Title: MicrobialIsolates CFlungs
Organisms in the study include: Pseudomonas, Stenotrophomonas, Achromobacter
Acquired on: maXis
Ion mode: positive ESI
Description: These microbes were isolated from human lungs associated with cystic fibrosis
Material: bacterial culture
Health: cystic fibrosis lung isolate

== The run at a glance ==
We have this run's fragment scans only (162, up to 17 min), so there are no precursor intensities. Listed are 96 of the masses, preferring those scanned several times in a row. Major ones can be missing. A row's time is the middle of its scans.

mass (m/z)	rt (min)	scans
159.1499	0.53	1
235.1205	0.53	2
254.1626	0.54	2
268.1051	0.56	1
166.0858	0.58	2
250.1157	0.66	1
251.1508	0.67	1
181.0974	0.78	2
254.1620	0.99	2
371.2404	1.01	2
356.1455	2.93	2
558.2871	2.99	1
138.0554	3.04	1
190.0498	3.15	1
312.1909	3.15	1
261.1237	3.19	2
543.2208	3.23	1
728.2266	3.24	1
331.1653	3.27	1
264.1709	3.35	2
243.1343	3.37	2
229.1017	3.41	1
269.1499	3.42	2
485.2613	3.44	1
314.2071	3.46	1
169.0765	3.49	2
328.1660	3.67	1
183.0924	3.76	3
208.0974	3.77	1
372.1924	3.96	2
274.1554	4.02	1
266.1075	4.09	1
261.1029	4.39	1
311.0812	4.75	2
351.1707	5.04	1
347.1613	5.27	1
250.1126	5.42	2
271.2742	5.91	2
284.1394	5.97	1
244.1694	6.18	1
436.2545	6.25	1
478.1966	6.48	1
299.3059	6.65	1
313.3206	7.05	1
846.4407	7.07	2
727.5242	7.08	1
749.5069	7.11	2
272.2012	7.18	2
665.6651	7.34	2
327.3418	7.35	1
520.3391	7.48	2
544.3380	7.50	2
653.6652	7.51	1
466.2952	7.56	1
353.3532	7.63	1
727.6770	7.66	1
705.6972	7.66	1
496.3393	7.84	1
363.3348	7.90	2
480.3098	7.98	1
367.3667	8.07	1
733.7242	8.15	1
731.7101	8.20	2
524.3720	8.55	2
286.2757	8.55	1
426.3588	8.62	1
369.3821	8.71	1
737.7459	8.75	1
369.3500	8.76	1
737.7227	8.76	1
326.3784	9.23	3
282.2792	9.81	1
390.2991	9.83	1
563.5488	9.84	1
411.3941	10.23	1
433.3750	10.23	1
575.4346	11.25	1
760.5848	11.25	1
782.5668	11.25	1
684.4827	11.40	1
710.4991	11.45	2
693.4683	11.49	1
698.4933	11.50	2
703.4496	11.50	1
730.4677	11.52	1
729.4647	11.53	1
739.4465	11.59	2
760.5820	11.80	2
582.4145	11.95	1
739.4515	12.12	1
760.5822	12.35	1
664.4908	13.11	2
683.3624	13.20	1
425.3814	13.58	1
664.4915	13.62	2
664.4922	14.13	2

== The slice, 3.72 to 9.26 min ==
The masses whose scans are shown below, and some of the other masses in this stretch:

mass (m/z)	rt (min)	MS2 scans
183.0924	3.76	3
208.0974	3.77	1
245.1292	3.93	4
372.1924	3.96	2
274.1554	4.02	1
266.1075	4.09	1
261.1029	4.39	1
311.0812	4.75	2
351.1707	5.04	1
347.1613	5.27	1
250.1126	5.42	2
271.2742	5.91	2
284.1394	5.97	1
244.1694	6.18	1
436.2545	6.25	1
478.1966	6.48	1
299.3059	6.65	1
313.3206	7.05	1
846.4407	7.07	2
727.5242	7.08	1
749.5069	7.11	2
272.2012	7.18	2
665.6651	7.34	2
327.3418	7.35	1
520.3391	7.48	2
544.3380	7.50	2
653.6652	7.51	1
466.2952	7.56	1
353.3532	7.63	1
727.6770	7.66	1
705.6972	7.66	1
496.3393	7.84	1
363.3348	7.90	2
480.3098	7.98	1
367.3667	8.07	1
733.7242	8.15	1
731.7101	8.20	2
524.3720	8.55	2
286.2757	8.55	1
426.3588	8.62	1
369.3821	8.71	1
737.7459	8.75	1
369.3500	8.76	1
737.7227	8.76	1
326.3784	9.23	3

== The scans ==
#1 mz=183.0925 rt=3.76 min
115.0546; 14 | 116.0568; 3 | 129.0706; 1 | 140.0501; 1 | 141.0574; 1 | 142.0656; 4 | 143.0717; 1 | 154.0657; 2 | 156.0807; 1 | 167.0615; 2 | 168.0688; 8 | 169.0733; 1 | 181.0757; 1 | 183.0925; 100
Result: [M+H]+ of C12H10N2: Harman, Cc1nccc2c1[nH]c1ccccc12. (p = 0.92).
Possible structures for C12H10N2 [M+H]+ (probability):
  Harman, Cc1nccc2c1[nH]c1ccccc12: 0.92
  none of these: 0.08
Peak formulas, by exact mass:
  m/z 183.0925 precursor
  m/z 167.0615 C11H7N2+ (loss of CH4)
  m/z 156.0807 C11H10N+ (loss of HCN)
  m/z 154.0657 C11H8N+ (loss of CH3N)
  m/z 142.0656 C10H8N+ (loss of C2H3N)
  m/z 140.0501 C10H6N+ (loss of C2H5N)
  m/z 129.0706 C10H9+ (loss of C2H2N2)
  m/z 115.0546 C9H7+ (loss of C3H4N2)

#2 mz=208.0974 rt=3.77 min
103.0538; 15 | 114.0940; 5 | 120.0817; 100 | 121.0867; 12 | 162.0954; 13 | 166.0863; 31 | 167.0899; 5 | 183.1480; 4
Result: Putatively N-acetylphenylalanine (C11H13NO3, [M+H]+): CC(=O)NC(Cc1ccccc1)C(=O)O. Belongs to Carboxylic acids and derivatives.
Peak formulas, by exact mass:
  m/z 166.0863 C9H12NO2+ (loss of C2H2O)
  m/z 120.0817 C8H10N+ phenylalanine immonium
  m/z 103.0538 C8H7+

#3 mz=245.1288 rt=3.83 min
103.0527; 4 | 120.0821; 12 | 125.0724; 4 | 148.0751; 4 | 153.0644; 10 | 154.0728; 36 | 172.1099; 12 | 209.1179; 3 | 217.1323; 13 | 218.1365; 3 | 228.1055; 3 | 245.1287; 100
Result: The ion is C14H17N2O2+. (p = 1.00).
Peak formulas, by exact mass:
  m/z 245.1287 precursor
  m/z 217.1323 C13H17N2O+ (loss of CO)
  m/z 153.0644 C7H9N2O2+ (loss of C7H8)
  m/z 148.0751 C9H10NO+ (loss of C5H7NO)
  m/z 125.0724 C6H9N2O+
  m/z 120.0821 C8H10N+

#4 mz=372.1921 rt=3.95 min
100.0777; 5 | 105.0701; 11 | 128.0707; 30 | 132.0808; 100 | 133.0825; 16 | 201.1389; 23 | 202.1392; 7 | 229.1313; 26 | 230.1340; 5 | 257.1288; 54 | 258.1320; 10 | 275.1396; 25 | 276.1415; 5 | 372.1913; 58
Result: C20H26N3O4+; most likely C20H25N3O4 as [M+H]+. No structure assigned. (p = 0.95). Class: Carboxylic acids and derivatives.
Peak formulas, by exact mass:
  m/z 372.1913 precursor
  m/z 275.1396 C15H19N2O3+ (loss of C5H7NO)
  m/z 257.1288 C15H17N2O2+
  m/z 201.1389 C13H17N2+
  m/z 132.0808 C9H10N+
  m/z 128.0707 C6H10NO2+
  m/z 105.0701 C8H9+

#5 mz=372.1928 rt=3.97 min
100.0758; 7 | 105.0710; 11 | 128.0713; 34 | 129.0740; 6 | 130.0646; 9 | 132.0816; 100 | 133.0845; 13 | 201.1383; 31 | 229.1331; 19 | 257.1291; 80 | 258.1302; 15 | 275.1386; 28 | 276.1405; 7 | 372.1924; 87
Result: C20H26N3O4+; most likely C20H25N3O4 as [M+H]+. No structure assigned. (p = 0.95). Class: Carboxylic acids and derivatives.
Peak formulas, by exact mass:
  m/z 372.1924 precursor
  m/z 275.1386 C15H19N2O3+ (loss of C5H7NO)
  m/z 257.1291 C15H17N2O2+
  m/z 229.1331 C14H17N2O+
  m/z 201.1383 C13H17N2+
  m/z 132.0816 C9H10N+
  m/z 130.0646 C9H8N+
  m/z 128.0713 C6H10NO2+
  m/z 105.0710 C8H9+
  m/z 100.0758 C5H10NO+

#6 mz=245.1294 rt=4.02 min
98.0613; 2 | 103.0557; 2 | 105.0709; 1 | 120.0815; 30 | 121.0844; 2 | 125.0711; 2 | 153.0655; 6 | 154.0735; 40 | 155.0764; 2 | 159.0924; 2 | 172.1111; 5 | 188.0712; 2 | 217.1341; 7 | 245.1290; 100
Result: The ion is C14H17N2O2+. (p = 1.00). Class: Carboxylic acids and derivatives.
Peak formulas, by exact mass:
  m/z 245.1290 precursor
  m/z 217.1341 C13H17N2O+ (loss of CO)
  m/z 188.0712 C11H10NO2+ (loss of C3H7N)
  m/z 172.1111 C12H14N+ (loss of C2H3NO2)
  m/z 159.0924 C10H11N2+ (loss of C4H6O2)
  m/z 153.0655 C7H9N2O2+ (loss of C7H8)
  m/z 125.0711 C6H9N2O+
  m/z 120.0815 C8H10N+
  m/z 103.0557 C8H7+
  m/z 98.0613 C5H8NO+

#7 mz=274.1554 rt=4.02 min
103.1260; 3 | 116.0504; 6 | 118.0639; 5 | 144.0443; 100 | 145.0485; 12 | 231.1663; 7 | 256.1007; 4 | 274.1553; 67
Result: C15H20N3O2+; most likely C15H19N3O2 as [M+H]+. No structure assigned. (p = 0.89).
Peak formulas, by exact mass:
  m/z 274.1553 precursor
  m/z 144.0443 C9H6NO+
  m/z 118.0639 C8H8N+
  m/z 116.0504 C8H6N+

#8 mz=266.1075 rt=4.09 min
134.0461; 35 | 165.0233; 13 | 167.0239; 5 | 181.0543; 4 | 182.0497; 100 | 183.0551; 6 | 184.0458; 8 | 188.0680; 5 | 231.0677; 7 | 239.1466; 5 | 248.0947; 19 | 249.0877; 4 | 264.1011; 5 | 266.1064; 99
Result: C11H16N5OS+; most likely C11H15N5OS as [M+H]+. No structure assigned. (p = 0.73).
Possible structures for C11H15N5OS [M+H]+ (probability):
  CSc1nc(NCC=C(C)CO)c2[nH]cnc2n1: 0.34
  none of these: 0.66
Peak formulas, by exact mass:
  m/z 248.0947 C11H14N5S+ (loss of H2O)
  m/z 182.0497 C6H8N5S+ (loss of C5H8O)
  m/z 181.0543 C7H9N4S+ (loss of C4H7NO)
  m/z 165.0233 C6H5N4S+
  m/z 134.0461 C5H4N5+

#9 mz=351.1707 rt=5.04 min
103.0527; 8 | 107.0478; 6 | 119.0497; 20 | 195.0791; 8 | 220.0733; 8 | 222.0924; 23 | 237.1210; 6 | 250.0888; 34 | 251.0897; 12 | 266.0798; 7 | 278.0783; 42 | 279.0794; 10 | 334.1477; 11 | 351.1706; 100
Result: Tentative formulas, best first: C13H27N4O5S+ 0.14.

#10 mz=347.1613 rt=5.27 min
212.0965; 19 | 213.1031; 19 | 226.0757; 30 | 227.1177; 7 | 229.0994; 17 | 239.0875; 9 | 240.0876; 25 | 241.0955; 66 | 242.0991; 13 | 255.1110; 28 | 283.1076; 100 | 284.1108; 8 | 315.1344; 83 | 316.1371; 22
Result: C18H23N2O5+; most likely C18H22N2O5 as [M+H]+. No structure assigned. (p = 0.95).
Peak formulas, by exact mass:
  m/z 315.1344 C17H19N2O4+ (loss of CH4O)
  m/z 283.1076 C16H15N2O3+
  m/z 255.1110 C15H15N2O2+ (loss of C3H8O3)
  m/z 241.0955 C14H13N2O2+
  m/z 240.0876 C11H14NO5+
  m/z 227.1177 C14H15N2O+
  m/z 213.1031 C13H13N2O+

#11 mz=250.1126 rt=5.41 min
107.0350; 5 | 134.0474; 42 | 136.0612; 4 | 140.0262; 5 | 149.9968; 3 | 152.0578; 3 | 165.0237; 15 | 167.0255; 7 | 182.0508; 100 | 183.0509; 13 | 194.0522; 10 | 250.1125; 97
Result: C11H16N5S+; most likely C11H15N5S as [M+H]+. No structure assigned. (p = 0.98). Class: Imidazopyrimidines.
Possible structures for C11H15N5S [M+H]+ (probability):
  N-(3-methylbut-2-enyl)-2-methylsulfanyl-7H-purin-6-amine, CSc1nc(NCC=C(C)C)c2[nH]cnc2n1: 0.34
  none of these: 0.66
Peak formulas, by exact mass:
  m/z 250.1125 precursor
  m/z 182.0508 C6H8N5S+ (loss of C5H8)
  m/z 165.0237 C6H5N4S+ (loss of C5H11N)
  m/z 134.0474 C5H4N5+
  m/z 107.0350 C4H3N4+

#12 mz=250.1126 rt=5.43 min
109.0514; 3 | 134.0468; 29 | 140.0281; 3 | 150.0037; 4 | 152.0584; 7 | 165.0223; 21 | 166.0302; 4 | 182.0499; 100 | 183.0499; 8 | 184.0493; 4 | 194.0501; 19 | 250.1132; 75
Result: C11H16N5S+; most likely C11H15N5S as [M+H]+. No structure assigned. (p = 0.98).
Possible structures for C11H15N5S [M+H]+ (probability):
  N-(3-methylbut-2-enyl)-2-methylsulfanyl-7H-purin-6-amine, CSc1nc(NCC=C(C)C)c2[nH]cnc2n1: 0.34
  none of these: 0.66
Peak formulas, by exact mass:
  m/z 250.1132 precursor
  m/z 194.0501 C7H8N5S+ (loss of C4H8)
  m/z 182.0499 C6H8N5S+ (loss of C5H8)
  m/z 165.0223 C6H5N4S+ (loss of C5H11N)
  m/z 134.0468 C5H4N5+

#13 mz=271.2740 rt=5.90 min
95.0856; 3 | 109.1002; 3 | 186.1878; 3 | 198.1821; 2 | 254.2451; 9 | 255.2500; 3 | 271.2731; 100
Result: The ion is C16H35N2O+. A better scan would help confirm this.

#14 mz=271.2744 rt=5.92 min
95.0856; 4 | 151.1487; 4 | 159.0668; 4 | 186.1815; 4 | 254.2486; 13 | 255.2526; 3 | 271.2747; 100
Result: C16H35N2O+; most likely C16H34N2O as [M+H]+. No structure assigned. (p = 0.95).
Possible structures for C16H34N2O [M+H]+ (probability):
  putrescine-C12:0, CCCCCCCCCCCC(=O)NCCCCN: 0.16
  CCCCCCCCCCC(=O)NCCCCCN (in silico): 0.05
  CCCCCCCCCCCCC(=O)NCCCN (in silico): 0.03
  none of these: 0.76
Peak formulas, by exact mass:
  m/z 271.2747 precursor
  m/z 254.2486 C16H32NO+ (loss of NH3)
  m/z 95.0856 C7H11+

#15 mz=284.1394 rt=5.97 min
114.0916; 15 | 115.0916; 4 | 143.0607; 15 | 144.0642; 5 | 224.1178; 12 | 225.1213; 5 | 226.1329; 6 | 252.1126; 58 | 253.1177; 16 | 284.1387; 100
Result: Ion formula probably C16H18N3O2+. (p = 0.66).
Peak formulas, by exact mass:
  m/z 284.1387 precursor
  m/z 252.1126 C15H14N3O+ (loss of CH4O)
  m/z 226.1329 C14H16N3+ (loss of C2H2O2)
  m/z 224.1178 C14H14N3+ (loss of C2H4O2)
  m/z 143.0607 C9H7N2+
  m/z 114.0916 C6H12NO+

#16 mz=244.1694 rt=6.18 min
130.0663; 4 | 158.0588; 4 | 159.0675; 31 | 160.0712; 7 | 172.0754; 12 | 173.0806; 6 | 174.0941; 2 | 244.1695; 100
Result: [M+H]+ of C16H21NO: HHQ, CCCCCCCc1cc(=O)c2ccccc2[nH]1. (p = 0.99). Class: Quinolines and derivatives.
Possible structures for C16H21NO [M+H]+ (probability):
  HHQ, CCCCCCCc1cc(=O)c2ccccc2[nH]1: 0.99
  none of these: 0.01
Peak formulas, by exact mass:
  m/z 244.1695 precursor
  m/z 172.0754 C11H10NO+ (*CCc1cc(=O)c2ccccc2[nH]1)
  m/z 158.0588 C10H8NO+ (*Cc1cc(=O)c2ccccc2[nH]1)
  m/z 130.0663 C9H8N+

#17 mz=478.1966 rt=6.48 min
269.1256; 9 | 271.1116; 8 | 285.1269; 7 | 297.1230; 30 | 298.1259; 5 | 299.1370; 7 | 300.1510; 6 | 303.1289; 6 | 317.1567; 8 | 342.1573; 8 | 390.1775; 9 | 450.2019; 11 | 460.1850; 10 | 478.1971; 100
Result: Losses from the precursor: H2O to 460.1850, CO to 450.2019. Tentative formulas, best first: C24H33NO7P+ 0.45.

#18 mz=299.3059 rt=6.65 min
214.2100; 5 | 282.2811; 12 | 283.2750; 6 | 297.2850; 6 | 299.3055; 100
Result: The ion is C18H39N2O+. (p = 0.95).
Possible structures for C18H38N2O [M+H]+ (probability):
  N-(4-aminobutyl)tetradecanamide, CCCCCCCCCCCCCC(=O)NCCCCN: 0.08
  CCCCCCCCCCCCC(=O)NCCCCCN (in silico): 0.03
  none of these: 0.89
Peak formulas, by exact mass:
  m/z 299.3055 precursor
  m/z 283.2750 C17H35N2O+ (loss of CH4)
  m/z 282.2811 C18H36NO+ (loss of NH3)

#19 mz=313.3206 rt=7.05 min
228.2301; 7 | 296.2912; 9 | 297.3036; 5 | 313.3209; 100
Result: Ion formula probably C19H41N2O+. (p = 0.78).
Peak formulas, by exact mass:
  m/z 313.3209 precursor
  m/z 228.2301 C14H30NO+ (loss of C5H11N)

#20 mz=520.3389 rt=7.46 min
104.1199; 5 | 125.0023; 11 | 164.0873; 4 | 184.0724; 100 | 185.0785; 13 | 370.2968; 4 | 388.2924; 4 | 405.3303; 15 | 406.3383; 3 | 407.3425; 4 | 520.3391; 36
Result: C26H51NO7P+; most likely C26H50NO7P as [M+H]+. No structure assigned. (p = 0.95). Class: Glycerophospholipids.
Peak formulas, by exact mass:
  m/z 520.3391 precursor
  m/z 184.0724 C5H15NO4P+

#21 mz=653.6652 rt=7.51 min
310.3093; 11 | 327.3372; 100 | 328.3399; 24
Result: Ion formula probably C40H85N4O2+. (p = 0.87).
Peak formulas, by exact mass:
  m/z 327.3372 C20H43N2O+
  m/z 310.3093 C20H40NO+

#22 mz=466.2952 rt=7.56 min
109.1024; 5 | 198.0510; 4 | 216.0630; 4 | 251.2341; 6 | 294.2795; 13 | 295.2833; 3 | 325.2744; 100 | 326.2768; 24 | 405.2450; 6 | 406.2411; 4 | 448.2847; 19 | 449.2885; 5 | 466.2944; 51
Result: Lipid: LPE 17:1 (C22H44NO7P, [M+H]+).
Peak formulas, by exact mass:
  m/z 466.2944 precursor
  m/z 448.2847 C22H43NO6P+ (loss of H2O)
  m/z 325.2744 C20H37O3+
  m/z 294.2795 C19H36NO+
  m/z 216.0630 C5H15NO6P+
  m/z 109.1024 C8H13+

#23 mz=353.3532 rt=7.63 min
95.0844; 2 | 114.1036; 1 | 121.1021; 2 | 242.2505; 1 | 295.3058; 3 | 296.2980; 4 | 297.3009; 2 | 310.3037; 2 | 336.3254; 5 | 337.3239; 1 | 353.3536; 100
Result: A weak lead: FA 18:1 amide of putrescine, C22H44N2O, [M+H]+. (p = 0.62).
Peak formulas, by exact mass:
  m/z 353.3536 precursor
  m/z 337.3239 C21H41N2O+ (loss of CH4)
  m/z 336.3254 C22H42NO+ (loss of NH3)
  m/z 121.1021 C9H13+
  m/z 95.0844 C7H11+

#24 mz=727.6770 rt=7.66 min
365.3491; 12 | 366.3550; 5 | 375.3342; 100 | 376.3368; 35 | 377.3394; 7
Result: Elutes with scan 23, and the two masses fit one molecule, C22H44N2O, as [M+H]+ there and [2M+Na]+ here. The ion is then C44H88N4NaO2+.
Peak formulas, by exact mass:
  m/z 365.3491 C21H46N2NaO+

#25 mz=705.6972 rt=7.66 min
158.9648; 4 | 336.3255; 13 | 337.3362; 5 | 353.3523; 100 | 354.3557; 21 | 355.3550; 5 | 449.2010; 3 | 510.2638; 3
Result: Elutes with scan 23, and the two masses fit one molecule, C22H44N2O, as [M+H]+ there and [2M+H]+ here. A weak lead: FA 18:1 amide of putrescine, C22H44N2O, [2M+H]+. This ion alone may not settle the call. (p = 0.52).
Peak formulas, by exact mass:
  m/z 353.3523 C22H45N2O+
  m/z 336.3255 C22H42NO+

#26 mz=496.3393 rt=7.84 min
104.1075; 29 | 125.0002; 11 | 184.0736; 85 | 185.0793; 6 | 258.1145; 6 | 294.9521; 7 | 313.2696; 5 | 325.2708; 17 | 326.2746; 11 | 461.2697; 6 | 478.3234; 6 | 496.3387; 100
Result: LPC 16:0, C24H50NO7P, [M+H]+; lysophosphatidylcholine by its class-specific fragments. The spectrum gives chain length, not branching or attachment site.
Peak formulas, by exact mass:
  m/z 496.3387 precursor
  m/z 325.2708 C20H37O3+
  m/z 184.0736 C5H15NO4P+
  m/z 125.0002 C2H6O4P+
  m/z 104.1075 C5H14NO+

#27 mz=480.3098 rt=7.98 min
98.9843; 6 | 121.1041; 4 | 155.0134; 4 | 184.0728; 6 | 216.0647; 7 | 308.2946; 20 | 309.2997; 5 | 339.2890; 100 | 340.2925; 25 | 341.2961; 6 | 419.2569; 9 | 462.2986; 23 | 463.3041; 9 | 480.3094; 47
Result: The ion is C23H47NO7P+. (p = 1.00). Class: Glycerophospholipids.
Peak formulas, by exact mass:
  m/z 480.3094 precursor
  m/z 462.2986 C23H45NO6P+ (loss of H2O)
  m/z 419.2569 C21H40O6P+ (loss of C2H7NO)
  m/z 339.2890 C21H39O3+
  m/z 308.2946 C20H38NO+
  m/z 184.0728 C5H15NO4P+
  m/z 98.9843 H4O4P+

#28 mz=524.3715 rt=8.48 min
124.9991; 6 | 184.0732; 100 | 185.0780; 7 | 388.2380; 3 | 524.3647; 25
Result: The ion is C26H55NO7P+. (p = 1.00). Class: Glycerophospholipids.
Peak formulas, by exact mass:
  m/z 184.0732 C5H15NO4P+
  m/z 124.9991 C2H6O4P+

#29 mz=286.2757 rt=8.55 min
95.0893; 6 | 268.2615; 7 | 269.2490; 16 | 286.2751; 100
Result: C17H36NO2+; most likely C17H35NO2 as [M+H]+. No structure assigned. (p = 0.81).
Possible structures for C17H35NO2 [M+H]+ (probability):
  Pentadecanoyl Ethanolamide, CCCCCCCCCCCCCCC(=O)NCCO: 0.12
  12-hydroxy-N-pentyldodecanamide, CCCCCNC(=O)CCCCCCCCCCCO: 0.04
  none of these: 0.84
Peak formulas, by exact mass:
  m/z 286.2751 precursor
  m/z 269.2490 C17H33O2+ (loss of NH3)
  m/z 268.2615 C17H34NO+ (loss of H2O)

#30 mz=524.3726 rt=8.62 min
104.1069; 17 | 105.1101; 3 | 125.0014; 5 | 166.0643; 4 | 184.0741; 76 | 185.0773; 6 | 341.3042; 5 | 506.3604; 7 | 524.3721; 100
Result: [M+H]+ of LPC 18:0, C26H54NO7P (rule-based lipid annotation).
Peak formulas, by exact mass:
  m/z 524.3721 precursor
  m/z 506.3604 C26H53NO6P+ (loss of H2O)
  m/z 341.3042 C21H41O3+
  m/z 104.1069 C5H14NO+

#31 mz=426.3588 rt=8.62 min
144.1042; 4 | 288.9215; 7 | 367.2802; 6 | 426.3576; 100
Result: Ion formula probably C25H48NO4+.

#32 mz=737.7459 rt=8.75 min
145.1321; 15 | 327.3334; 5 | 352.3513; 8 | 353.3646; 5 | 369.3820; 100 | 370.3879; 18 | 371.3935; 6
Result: Tentative formulas, best first: C47H97N2O3+ 0.08.

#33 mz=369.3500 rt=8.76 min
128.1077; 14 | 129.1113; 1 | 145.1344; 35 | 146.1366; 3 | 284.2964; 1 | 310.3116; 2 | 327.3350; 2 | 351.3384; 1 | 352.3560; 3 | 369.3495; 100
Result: C22H45N2O2+; most likely C22H44N2O2 as [M+H]+. No structure assigned. (p = 0.97).
Possible structures for C22H44N2O2 [M+H]+ (probability):
  CCCCCCCCCCCCCCC(=O)NCCCCCNC(C)=O (in silico): 0.14
  none of these: 0.86
Peak formulas, by exact mass:
  m/z 369.3495 precursor
  m/z 327.3350 C20H43N2O+ (loss of C2H2O)
  m/z 310.3116 C20H40NO+ (loss of C2H5NO)
  m/z 284.2964 C18H38NO+ (loss of C4H7NO)
  m/z 145.1344 C7H17N2O+
  m/z 128.1077 C7H14NO+

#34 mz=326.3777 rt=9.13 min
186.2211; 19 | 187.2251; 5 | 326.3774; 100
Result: Didecyl-dimethylammonium, CCCCCCCCCC[N+](C)(C)CCCCCCCCCC or a close isomer (C22H48N, [M]+). (p = 0.96). Class: Organonitrogen compounds.
Peak formulas, by exact mass:
  m/z 326.3774 precursor
  m/z 186.2211 C12H28N+

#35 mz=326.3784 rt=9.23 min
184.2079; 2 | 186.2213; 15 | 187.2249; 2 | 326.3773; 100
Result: Didecyl-dimethylammonium, CCCCCCCCCC[N+](C)(C)CCCCCCCCCC or a close isomer (C22H48N, [M]+). (p = 0.96).
Peak formulas, by exact mass:
  m/z 326.3773 precursor
  m/z 186.2213 C12H28N+

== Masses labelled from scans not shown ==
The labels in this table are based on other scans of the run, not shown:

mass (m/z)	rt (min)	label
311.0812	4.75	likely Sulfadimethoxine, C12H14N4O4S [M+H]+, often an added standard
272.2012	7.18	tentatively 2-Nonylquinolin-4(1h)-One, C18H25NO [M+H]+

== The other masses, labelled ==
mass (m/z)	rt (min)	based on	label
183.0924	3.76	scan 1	Harman, C12H10N2 [M+H]+
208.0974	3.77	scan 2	putatively N-acetylphenylalanine, C11H13NO3 [M+H]+
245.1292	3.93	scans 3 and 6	C14H17N2O2+
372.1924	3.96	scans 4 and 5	probably C20H25N3O4 [M+H]+
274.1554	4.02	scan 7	probably C15H19N3O2 [M+H]+
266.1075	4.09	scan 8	probably C11H15N5OS [M+H]+
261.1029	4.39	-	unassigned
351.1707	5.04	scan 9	unassigned
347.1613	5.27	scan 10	probably C18H22N2O5 [M+H]+
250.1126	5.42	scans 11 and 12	probably C11H15N5S [M+H]+
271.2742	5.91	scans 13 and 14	probably C16H34N2O [M+H]+
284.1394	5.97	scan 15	tentatively C16H18N3O2+
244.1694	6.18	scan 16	HHQ, C16H21NO [M+H]+
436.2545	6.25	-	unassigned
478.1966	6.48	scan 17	unassigned
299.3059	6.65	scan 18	C18H39N2O+
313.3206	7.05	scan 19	tentatively C19H41N2O+
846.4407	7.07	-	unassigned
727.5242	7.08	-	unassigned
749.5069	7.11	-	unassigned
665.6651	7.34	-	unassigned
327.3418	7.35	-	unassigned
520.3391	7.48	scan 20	probably C26H50NO7P [M+H]+
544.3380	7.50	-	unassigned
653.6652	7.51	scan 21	tentatively C40H85N4O2+
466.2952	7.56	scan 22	LPE 17:1, C22H44NO7P [M+H]+
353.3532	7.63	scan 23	tentatively FA 18:1 amide of putrescine, C22H44N2O [M+H]+
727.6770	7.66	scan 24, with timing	probably [2M+Na]+ of the molecule that gives 353.3532 (tentatively FA 18:1 amide of putrescine)
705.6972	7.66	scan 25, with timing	probably [2M+H]+ of the molecule that gives 353.3532 (tentatively FA 18:1 amide of putrescine)
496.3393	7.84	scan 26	LPC 16:0, C24H50NO7P [M+H]+
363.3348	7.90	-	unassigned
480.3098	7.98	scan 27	C23H47NO7P+
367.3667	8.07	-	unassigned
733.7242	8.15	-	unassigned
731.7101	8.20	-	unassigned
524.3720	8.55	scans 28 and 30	LPC 18:0, C26H54NO7P [M+H]+
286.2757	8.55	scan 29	probably C17H35NO2 [M+H]+
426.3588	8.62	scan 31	tentatively C25H48NO4+
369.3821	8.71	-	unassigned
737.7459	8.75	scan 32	unassigned
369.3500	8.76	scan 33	probably C22H44N2O2 [M+H]+
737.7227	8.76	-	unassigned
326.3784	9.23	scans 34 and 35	Didecyl-dimethylammonium or an isomer, C22H48N [M]+, usually a lab contaminant

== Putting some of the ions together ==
- At 7.63 min, 3 masses probably come from one molecule, tentatively FA 18:1 amide of putrescine (C22H44N2O): 353.3532 [M+H]+, 705.6972 [2M+H]+ and 727.6770 [2M+Na]+.